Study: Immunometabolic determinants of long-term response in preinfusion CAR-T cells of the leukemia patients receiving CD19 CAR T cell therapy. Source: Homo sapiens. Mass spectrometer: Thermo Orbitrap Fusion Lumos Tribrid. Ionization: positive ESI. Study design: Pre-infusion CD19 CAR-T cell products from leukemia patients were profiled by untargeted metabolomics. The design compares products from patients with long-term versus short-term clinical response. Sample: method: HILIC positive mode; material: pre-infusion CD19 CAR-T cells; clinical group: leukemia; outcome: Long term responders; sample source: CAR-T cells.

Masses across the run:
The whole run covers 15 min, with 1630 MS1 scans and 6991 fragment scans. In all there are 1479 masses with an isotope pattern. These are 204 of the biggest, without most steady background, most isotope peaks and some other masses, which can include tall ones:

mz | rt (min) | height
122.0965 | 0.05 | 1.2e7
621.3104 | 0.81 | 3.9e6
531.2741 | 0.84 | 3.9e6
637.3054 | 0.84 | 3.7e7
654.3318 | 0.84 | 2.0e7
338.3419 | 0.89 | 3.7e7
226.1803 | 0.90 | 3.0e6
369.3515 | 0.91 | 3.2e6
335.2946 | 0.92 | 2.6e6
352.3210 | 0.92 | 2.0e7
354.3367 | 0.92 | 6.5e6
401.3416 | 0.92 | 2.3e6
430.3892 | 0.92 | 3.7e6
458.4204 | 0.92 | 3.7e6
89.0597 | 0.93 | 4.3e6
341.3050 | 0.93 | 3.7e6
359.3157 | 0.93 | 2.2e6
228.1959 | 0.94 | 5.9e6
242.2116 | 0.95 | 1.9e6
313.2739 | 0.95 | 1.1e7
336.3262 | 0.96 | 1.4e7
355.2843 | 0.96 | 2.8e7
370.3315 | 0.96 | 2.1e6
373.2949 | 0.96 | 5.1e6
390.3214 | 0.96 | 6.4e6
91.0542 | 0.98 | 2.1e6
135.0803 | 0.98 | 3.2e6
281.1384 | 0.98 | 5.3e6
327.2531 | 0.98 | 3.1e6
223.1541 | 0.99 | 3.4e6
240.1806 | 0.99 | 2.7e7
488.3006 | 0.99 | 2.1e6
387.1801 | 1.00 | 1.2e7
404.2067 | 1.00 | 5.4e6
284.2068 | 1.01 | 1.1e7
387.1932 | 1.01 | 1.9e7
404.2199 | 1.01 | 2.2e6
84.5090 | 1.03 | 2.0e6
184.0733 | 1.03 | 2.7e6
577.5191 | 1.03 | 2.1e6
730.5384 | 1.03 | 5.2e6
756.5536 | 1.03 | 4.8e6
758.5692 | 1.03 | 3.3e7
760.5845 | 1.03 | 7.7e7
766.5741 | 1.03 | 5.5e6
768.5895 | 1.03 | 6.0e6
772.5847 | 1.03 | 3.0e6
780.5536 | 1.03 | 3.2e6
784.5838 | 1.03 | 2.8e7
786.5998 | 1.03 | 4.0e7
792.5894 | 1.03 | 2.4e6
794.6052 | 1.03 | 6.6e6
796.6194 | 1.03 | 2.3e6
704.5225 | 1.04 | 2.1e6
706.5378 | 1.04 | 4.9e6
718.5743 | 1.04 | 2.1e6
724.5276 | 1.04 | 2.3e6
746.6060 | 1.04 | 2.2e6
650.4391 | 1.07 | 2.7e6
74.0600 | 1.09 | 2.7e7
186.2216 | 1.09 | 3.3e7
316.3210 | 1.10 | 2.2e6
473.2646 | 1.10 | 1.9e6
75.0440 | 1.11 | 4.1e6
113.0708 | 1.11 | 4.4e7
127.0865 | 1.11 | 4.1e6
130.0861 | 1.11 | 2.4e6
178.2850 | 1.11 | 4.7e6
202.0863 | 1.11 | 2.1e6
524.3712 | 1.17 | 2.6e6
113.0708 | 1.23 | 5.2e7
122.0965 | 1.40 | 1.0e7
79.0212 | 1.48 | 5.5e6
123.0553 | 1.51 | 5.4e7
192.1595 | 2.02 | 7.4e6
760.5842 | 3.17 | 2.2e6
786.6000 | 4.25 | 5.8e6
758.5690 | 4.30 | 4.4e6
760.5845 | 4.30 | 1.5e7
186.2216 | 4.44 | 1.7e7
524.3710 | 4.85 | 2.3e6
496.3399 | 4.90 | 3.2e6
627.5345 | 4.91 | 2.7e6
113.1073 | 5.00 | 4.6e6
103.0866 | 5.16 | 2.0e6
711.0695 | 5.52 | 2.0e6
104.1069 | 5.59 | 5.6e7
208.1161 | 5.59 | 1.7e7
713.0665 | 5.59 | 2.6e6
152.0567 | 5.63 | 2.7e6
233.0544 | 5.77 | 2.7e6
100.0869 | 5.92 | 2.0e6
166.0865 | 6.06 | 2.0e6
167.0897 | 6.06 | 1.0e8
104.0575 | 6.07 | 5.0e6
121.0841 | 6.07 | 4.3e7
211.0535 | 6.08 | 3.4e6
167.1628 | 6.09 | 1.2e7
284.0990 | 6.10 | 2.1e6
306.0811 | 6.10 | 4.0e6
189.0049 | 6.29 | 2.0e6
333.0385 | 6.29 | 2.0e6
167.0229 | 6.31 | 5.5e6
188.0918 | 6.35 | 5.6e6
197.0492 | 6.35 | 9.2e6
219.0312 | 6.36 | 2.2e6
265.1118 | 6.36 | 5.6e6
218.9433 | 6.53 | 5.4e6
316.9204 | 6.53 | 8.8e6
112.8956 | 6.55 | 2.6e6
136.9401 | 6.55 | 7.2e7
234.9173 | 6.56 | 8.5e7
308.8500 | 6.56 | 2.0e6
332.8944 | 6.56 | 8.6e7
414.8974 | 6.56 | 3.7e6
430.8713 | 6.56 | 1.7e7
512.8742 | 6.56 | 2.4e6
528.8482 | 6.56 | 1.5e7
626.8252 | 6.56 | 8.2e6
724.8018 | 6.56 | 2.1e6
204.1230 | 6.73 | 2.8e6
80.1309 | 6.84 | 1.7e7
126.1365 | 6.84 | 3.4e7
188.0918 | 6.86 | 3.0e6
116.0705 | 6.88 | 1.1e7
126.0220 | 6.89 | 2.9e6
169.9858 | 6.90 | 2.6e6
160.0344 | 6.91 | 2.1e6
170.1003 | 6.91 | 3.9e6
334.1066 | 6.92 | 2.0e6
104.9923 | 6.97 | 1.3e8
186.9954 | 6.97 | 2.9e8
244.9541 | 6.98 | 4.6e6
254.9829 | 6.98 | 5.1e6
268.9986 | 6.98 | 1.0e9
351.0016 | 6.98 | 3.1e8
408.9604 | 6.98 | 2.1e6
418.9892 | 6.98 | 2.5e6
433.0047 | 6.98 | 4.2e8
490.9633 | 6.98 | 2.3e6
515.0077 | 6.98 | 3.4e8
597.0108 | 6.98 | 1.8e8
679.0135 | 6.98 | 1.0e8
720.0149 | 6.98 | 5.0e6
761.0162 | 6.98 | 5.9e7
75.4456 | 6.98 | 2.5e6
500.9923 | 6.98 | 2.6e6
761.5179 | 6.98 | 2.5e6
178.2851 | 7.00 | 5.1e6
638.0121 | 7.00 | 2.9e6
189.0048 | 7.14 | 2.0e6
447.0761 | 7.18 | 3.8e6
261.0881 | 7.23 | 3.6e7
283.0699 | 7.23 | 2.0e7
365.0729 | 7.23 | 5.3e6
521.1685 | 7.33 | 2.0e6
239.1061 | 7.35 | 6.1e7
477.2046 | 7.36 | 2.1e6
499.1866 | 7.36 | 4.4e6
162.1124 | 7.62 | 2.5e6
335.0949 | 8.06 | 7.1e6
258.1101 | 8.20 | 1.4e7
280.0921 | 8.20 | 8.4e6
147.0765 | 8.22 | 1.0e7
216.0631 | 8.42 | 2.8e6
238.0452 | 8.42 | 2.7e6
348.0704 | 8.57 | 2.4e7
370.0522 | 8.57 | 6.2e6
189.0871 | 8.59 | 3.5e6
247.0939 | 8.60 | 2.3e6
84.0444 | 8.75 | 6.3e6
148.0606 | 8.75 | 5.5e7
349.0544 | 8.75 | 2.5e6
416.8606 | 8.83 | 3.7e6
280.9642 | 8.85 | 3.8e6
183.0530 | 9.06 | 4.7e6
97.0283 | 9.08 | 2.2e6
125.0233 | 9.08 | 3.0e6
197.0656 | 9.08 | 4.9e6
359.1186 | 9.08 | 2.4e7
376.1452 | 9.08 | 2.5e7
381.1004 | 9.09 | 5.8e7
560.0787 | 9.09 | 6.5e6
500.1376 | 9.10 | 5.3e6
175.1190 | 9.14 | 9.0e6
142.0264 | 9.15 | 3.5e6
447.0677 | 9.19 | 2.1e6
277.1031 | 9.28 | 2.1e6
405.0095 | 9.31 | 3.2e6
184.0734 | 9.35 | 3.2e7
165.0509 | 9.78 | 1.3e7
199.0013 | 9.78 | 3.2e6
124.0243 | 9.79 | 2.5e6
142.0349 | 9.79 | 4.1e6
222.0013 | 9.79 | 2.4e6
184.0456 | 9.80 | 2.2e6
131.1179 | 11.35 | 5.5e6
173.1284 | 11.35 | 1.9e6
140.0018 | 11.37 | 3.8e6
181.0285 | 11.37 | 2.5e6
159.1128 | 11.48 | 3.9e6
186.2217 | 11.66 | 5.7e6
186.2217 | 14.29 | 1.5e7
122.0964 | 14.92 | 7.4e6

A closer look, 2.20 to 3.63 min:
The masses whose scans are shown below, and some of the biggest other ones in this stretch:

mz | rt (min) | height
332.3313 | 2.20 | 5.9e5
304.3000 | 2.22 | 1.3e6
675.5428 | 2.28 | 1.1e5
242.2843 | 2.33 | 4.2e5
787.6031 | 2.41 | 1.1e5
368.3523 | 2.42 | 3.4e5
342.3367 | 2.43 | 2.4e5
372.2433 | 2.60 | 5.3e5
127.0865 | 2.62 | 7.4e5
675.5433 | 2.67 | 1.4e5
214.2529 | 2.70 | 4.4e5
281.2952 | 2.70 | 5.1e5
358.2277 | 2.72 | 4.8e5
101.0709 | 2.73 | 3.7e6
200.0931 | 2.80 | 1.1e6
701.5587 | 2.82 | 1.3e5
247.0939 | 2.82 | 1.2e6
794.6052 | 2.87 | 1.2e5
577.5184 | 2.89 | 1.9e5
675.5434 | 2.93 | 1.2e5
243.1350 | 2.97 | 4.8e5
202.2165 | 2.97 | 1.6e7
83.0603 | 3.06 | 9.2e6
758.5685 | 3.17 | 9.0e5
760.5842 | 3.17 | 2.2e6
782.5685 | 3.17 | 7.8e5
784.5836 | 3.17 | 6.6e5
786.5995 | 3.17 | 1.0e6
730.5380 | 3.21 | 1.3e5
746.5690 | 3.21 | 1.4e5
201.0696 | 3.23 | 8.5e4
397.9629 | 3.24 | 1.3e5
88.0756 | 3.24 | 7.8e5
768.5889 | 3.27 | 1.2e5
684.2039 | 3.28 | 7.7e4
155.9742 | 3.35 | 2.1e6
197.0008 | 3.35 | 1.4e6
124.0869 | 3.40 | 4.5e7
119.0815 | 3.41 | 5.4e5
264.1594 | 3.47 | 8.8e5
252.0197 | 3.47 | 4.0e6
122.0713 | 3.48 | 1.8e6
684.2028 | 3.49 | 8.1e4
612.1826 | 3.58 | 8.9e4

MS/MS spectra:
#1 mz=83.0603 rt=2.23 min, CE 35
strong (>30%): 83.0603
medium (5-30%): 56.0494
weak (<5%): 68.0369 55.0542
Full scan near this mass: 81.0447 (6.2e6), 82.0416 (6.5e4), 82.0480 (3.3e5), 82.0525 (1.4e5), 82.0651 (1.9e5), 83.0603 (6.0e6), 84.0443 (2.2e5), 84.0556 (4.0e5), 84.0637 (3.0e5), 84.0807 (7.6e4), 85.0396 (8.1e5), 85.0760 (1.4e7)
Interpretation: Ion formula C4H7N2+; adduct and structure open.
Fragment ions: m/z 83.0603 C4H7N2+ precursor; m/z 56.0494 C3H6N+ loss of HCN

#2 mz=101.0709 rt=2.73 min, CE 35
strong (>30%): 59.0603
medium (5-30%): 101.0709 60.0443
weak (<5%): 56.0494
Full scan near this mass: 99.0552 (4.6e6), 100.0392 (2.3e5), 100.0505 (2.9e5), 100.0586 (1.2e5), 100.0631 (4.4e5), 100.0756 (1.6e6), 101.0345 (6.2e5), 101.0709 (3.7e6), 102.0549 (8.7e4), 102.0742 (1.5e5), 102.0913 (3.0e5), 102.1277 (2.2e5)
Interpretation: Ion C4H9N2O+, likely [M+H]+ of C4H8N2O; structure open.
Fragment ions: m/z 101.0709 C4H9N2O+ precursor; m/z 60.0443 C2H6NO+ loss of C2H3N; m/z 59.0603 C2H7N2+ loss of C2H2O
Possible structures for C4H8N2O [M+H]+ (probability): N-(1-aminoethylidene)acetamide, CC(=O)N=C(C)N (10%); N-(methyliminomethyl)acetamide, CN=CNC(C)=O (5%); none of these (85%)

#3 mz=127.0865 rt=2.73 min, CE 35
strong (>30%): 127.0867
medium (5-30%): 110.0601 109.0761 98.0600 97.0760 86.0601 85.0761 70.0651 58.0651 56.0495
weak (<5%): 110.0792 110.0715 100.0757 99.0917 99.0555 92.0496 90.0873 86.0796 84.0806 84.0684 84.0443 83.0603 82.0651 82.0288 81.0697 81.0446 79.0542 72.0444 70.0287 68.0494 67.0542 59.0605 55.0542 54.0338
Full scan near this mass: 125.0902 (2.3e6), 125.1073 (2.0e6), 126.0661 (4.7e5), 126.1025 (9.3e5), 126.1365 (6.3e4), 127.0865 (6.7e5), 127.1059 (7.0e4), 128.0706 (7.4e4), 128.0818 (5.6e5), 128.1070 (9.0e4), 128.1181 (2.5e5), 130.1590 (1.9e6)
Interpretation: Ion formula C6H11N2O+; adduct and structure open.
Fragment ions: m/z 127.0867 C6H11N2O+ precursor; m/z 110.0601 C6H8NO+ loss of NH3; m/z 109.0761 C6H9N2+ loss of H2O; m/z 100.0757 C5H10NO+ loss of HCN; m/z 99.0917 C5H11N2+ loss of CO; m/z 99.0555 C4H7N2O+ loss of C2H4; m/z 98.0600 C5H8NO+ loss of CH3N; m/z 97.0760 C5H9N2+ loss of CH2O; m/z 92.0496 C6H6N+ loss of H2O + NH3; m/z 86.0601 C4H8NO+ loss of C2H3N; m/z 85.0761 C4H9N2+ loss of C2H2O; m/z 84.0806 C5H10N+ loss of HNCO; m/z 84.0443 C4H6NO+ loss of C2H5N; m/z 83.0603 C4H7N2+ loss of C2H4O; m/z 82.0651 C5H8N+ loss of CH3NO; m/z 82.0288 C4H4NO+ loss of C2H7N; m/z 81.0446 C4H5N2+ loss of C2H6O; m/z 72.0444 C3H6NO+ loss of C3H5N; m/z 70.0651 C4H8N+ loss of C2H3NO; m/z 70.0287 C3H4NO+ loss of C3H7N; m/z 68.0494 C4H6N+ loss of C2H5NO; m/z 67.0542 C5H7+ loss of CH4N2O; m/z 59.0605 C2H7N2+ loss of C4H4O; m/z 58.0651 C3H8N+ loss of C3H3NO; m/z 56.0495 C3H6N+ loss of C3H5NO; m/z 55.0542 C4H7+ loss of C2H4N2O; m/z 54.0338 C3H4N+ loss of C3H7NO

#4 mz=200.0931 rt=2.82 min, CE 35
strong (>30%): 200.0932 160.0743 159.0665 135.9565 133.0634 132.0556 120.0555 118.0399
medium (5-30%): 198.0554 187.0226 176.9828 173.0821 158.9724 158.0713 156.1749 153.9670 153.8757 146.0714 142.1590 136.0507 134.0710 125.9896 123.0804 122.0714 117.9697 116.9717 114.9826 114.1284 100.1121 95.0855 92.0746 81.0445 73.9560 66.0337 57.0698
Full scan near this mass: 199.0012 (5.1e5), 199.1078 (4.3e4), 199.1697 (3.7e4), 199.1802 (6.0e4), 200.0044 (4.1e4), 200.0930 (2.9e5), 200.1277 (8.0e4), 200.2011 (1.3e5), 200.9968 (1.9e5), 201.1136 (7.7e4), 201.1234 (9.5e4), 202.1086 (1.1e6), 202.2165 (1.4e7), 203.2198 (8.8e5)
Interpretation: Ion formula C10H10N5+; adduct and structure open.
Fragment ions: m/z 200.0932 C10H10N5+ precursor; m/z 173.0821 C9H9N4+ loss of HCN; m/z 160.0743 C8H8N4+•; m/z 159.0665 C8H7N4+ loss of C2H3N; m/z 158.0713 C9H8N3+ loss of CH2N2; m/z 146.0714 C8H8N3+ loss of C2H2N2; m/z 134.0710 C7H8N3+ loss of C3H2N2; m/z 133.0634 C7H7N3+•; m/z 132.0556 C7H6N3+ loss of C3H4N2; m/z 122.0714 C6H8N3+ loss of C4H2N2; m/z 120.0555 C6H6N3+ loss of C4H4N2; m/z 118.0399 C6H4N3+ loss of C4H6N2; m/z 81.0445 C4H5N2+; m/z 66.0337 C4H4N+

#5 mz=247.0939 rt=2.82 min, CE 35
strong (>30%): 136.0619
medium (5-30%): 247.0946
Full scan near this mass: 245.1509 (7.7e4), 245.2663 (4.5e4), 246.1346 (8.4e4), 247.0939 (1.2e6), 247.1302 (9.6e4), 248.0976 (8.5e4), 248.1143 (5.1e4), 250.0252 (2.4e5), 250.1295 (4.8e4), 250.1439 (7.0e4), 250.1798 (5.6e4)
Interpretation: Ion formula C10H11N6O2+; adduct and structure open.
Fragment ions: m/z 247.0946 C10H11N6O2+ precursor; m/z 136.0619 C5H6N5+
Possible structures for C10H10N6O2 [M+H]+ (probability): Nc1ncnc2c1ncn2C1CCC(=O)NC1=O (in silico) (9%); O=C1CCC(C(=O)Nc2ncnc3nc[nH]c23)N1 (in silico) (6%); none of these (85%)

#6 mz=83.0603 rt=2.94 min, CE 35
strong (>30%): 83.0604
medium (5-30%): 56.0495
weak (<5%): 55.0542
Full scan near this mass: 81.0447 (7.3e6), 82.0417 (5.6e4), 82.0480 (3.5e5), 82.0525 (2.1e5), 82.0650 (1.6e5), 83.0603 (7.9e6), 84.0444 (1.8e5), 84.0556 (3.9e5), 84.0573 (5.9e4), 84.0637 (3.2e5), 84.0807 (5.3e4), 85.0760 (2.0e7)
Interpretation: Ion formula C4H7N2+; adduct and structure open. Class: Azoles. Possibly formed in the source.
Fragment ions: m/z 83.0604 C4H7N2+ precursor; m/z 56.0495 C3H6N+ loss of HCN

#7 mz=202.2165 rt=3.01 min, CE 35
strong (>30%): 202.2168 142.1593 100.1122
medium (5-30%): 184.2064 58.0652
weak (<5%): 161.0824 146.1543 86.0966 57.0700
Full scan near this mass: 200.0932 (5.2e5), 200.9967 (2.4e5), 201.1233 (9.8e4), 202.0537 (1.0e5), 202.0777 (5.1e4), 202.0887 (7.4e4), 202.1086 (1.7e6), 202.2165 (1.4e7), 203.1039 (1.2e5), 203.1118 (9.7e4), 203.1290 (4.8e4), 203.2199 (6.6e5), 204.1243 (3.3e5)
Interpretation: Ion C12H28NO+, likely [M+H]+ of C12H27NO; structure open.
Fragment ions: m/z 202.2168 C12H28NO+ precursor; m/z 184.2064 C12H26N+ loss of H2O; m/z 142.1593 C9H20N+ loss of C3H8O; m/z 100.1122 C6H14N+; m/z 58.0652 C3H8N+
Possible structures for C12H27NO [M+H]+ (probability): 4-(dibutylamino)butan-2-ol, CCCCN(CCCC)CCC(C)O (in silico) (17%); none of these (83%)

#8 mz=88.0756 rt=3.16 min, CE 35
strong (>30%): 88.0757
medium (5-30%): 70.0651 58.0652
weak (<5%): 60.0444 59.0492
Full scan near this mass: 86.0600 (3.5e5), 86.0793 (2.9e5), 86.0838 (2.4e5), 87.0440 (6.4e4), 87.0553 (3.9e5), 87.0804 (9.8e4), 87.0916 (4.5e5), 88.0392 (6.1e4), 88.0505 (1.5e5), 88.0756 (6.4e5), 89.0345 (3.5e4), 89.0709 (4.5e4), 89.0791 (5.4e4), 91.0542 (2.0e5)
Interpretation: Ion C4H10NO+, likely [M+H]+ of C4H9NO; structure open.
Fragment ions: m/z 88.0757 C4H10NO+ precursor; m/z 70.0651 C4H8N+ loss of H2O; m/z 60.0444 C2H6NO+ loss of C2H4; m/z 59.0492 C3H7O+ loss of CH3N; m/z 58.0652 C3H8N+ loss of CH2O
Possible structures for C4H9NO [M+H]+ (probability): Morpholine, C1COCCN1 (41%); 2-(1-Aziridinyl)ethanol, OCCN1CC1 (5%); none of these (54%)

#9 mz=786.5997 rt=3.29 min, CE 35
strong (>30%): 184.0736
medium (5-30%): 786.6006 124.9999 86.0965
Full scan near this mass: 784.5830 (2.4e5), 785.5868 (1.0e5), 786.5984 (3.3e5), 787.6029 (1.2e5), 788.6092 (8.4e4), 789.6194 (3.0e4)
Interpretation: Ion formula C44H85NO8P+; adduct and structure open.
Fragment ions: m/z 786.6006 C44H85NO8P+ precursor; m/z 184.0736 C5H15NO4P+; m/z 124.9999 C2H6O4P+; m/z 86.0965 C5H12N+

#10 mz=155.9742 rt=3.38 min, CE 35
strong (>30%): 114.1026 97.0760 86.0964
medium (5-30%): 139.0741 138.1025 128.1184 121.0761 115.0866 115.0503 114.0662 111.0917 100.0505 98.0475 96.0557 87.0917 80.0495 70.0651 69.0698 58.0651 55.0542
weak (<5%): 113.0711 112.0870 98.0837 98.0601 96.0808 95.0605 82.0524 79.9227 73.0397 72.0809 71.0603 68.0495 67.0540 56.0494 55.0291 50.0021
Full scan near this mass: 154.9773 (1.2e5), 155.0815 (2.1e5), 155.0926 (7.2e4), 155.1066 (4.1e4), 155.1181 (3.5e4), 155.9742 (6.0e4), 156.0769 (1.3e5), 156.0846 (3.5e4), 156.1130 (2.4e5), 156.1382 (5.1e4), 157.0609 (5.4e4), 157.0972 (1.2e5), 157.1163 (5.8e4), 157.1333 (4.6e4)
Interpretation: No confident match or formula. The spectrum may be mixed.

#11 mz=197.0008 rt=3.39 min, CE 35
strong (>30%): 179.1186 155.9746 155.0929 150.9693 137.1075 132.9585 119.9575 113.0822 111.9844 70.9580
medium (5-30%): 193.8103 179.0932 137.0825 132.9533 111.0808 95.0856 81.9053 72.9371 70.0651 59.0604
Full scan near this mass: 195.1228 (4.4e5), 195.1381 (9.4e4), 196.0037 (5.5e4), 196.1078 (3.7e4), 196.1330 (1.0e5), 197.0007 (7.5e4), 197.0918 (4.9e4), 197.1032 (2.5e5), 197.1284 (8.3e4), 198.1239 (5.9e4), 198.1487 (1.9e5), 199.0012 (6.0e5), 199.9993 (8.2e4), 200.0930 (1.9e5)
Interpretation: Unassigned. The spectrum may be mixed.

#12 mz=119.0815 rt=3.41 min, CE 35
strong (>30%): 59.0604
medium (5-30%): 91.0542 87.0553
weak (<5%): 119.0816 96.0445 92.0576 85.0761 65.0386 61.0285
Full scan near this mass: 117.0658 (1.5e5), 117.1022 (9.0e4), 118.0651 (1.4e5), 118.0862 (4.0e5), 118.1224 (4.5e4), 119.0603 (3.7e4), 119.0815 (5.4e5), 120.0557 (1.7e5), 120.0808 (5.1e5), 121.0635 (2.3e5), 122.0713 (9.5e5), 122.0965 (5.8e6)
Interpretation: Best ion formula, uncertain: C4H11N2O2+.
Fragment ions: m/z 119.0816 C4H11N2O2+ precursor; m/z 87.0553 C3H7N2O+ loss of CH4O; m/z 59.0604 C2H7N2+ loss of C2H4O2

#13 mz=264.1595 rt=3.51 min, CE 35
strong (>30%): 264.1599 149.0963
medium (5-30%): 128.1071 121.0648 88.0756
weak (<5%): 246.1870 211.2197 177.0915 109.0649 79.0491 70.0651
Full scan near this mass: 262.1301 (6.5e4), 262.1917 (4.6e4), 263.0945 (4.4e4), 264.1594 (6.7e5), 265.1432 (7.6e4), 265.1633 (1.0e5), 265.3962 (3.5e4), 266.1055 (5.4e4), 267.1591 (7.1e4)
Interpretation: Tentatively 1-(4-methoxyphenyl)-2-methyl-2-morpholin-4-ylpropan-1-one, COc1ccc(C(=O)C(C)(C)N2CCOCC2)cc1 or a related isomer (C15H21NO3, [M+H]+).
Fragment ions: m/z 264.1599 C15H22NO3+ precursor; m/z 149.0963 C10H13O+; m/z 128.1071 C7H14NO+; m/z 121.0648 C8H9O+; m/z 109.0649 C7H9O+; m/z 88.0756 C4H10NO+
Possible structures for C15H21NO3 [M+H]+ (probability): 1-(4-methoxyphenyl)-2-methyl-2-morpholin-4-ylpropan-1-one, COc1ccc(C(=O)C(C)(C)N2CCOCC2)cc1 (34%); 1-(3-methoxyphenyl)-2-methyl-2-morpholin-4-ylpropan-1-one, COc1cccc(C(=O)C(C)(C)N2CCOCC2)c1 (26%); none of these (40%)

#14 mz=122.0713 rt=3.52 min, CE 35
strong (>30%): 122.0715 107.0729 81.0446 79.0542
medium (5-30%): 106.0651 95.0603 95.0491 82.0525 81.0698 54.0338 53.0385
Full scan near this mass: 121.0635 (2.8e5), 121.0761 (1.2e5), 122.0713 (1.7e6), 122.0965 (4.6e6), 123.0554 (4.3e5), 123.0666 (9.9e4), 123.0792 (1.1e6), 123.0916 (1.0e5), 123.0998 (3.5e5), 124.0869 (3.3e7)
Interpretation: Ion formula C6H8N3+; adduct and structure open. The spectrum may be mixed.

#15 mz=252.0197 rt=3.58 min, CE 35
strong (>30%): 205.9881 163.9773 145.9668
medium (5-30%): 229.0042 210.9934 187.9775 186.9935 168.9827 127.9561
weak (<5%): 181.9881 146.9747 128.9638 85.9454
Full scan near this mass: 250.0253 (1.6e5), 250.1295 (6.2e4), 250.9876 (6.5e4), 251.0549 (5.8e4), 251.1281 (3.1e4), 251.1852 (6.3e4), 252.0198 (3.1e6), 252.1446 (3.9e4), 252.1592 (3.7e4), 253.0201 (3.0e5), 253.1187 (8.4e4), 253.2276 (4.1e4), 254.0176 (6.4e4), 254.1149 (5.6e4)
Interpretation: Likely inorganic or metal-containing ion.

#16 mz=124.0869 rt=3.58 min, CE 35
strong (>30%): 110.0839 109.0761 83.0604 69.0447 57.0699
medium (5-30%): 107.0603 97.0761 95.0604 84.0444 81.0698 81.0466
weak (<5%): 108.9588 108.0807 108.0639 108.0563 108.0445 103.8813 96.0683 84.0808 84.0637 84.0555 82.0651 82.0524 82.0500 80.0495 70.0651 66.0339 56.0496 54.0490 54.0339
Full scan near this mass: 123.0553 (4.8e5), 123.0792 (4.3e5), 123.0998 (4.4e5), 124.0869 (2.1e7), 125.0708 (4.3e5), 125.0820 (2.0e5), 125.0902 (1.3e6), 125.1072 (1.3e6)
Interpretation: Ion formula C6H10N3+; adduct and structure open.
Fragment ions: m/z 107.0603 C6H7N2+ loss of NH3; m/z 97.0761 C5H9N2+ loss of HCN; m/z 95.0604 C5H7N2+ loss of CH3N; m/z 83.0604 C4H7N2+ loss of C2H3N; m/z 70.0651 C4H8N+ loss of C2H2N2; m/z 69.0447 C3H5N2+ loss of C3H5N; m/z 57.0699 C4H9+ loss of C2HN3; m/z 56.0496 C3H6N+ loss of C3H4N2

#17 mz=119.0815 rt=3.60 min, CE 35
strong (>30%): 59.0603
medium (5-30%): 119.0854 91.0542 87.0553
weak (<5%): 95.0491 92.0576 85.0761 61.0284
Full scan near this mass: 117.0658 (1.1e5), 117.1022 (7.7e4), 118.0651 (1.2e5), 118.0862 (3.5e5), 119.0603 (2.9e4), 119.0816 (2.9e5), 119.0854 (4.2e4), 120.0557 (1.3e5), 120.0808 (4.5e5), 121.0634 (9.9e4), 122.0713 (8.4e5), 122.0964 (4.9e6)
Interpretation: Best ion formula, uncertain: C4H11N2O2+.
Fragment ions: m/z 87.0553 C3H7N2O+ loss of CH4O; m/z 59.0603 C2H7N2+ loss of C2H4O2

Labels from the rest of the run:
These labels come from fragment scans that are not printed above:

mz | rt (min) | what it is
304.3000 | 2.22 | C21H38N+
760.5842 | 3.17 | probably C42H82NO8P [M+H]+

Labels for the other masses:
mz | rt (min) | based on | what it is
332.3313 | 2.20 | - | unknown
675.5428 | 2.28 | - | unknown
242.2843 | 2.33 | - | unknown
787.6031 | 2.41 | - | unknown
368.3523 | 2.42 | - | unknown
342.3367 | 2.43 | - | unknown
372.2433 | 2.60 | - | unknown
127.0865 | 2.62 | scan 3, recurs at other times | C6H11N2O+ (perhaps background, or a peak's tail)
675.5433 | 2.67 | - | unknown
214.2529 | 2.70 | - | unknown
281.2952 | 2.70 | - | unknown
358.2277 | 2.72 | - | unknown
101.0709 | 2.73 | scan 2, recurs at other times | probably C4H8N2O [M+H]+ (perhaps background, or a peak's tail)
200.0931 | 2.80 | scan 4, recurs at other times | C10H10N5+ (perhaps background, or a peak's tail)
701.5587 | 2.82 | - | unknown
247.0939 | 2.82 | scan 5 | C10H11N6O2+
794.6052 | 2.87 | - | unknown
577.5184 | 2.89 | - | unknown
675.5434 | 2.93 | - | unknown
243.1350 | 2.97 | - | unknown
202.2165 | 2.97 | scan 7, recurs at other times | probably C12H27NO [M+H]+ (perhaps background, or a peak's tail)
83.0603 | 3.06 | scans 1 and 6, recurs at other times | C4H7N2+ (perhaps background, or a peak's tail)
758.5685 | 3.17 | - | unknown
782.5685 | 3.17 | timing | probably [M+Na]+ of the molecule that gives 760.5842 (C42H82NO8P)
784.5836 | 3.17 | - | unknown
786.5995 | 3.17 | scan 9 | C44H85NO8P+
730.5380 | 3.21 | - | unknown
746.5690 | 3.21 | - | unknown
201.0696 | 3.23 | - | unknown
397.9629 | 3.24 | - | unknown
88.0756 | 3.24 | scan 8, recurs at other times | probably C4H9NO [M+H]+ (perhaps background, or a peak's tail)
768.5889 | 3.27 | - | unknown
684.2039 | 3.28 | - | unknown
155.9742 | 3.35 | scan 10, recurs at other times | unknown (perhaps background, or a peak's tail)
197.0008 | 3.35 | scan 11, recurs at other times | unknown (perhaps background, or a peak's tail)
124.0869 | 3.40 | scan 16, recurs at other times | C6H10N3+ (perhaps background, or a peak's tail)
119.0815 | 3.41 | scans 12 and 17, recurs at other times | tentatively C4H11N2O2+ (perhaps background, or a peak's tail)
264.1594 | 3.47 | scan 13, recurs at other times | tentatively 1-(4-methoxyphenyl)-2-methyl-2-morpholin-4-ylpropan-1-one or an isomer, C15H21NO3 [M+H]+, usually a lab contaminant (perhaps background, or a peak's tail)
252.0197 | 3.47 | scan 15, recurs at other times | probably an inorganic or metal-containing ion (perhaps background, or a peak's tail)
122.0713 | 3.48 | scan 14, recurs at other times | probably C6H8N3+ (the spectrum may be mixed) (perhaps background, or a peak's tail)
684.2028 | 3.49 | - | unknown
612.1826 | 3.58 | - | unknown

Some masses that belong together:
- At 3.17 min, 2 masses probably come from one molecule, C42H82NO8P: 760.5842 [M+H]+ and 782.5685 [M+Na]+.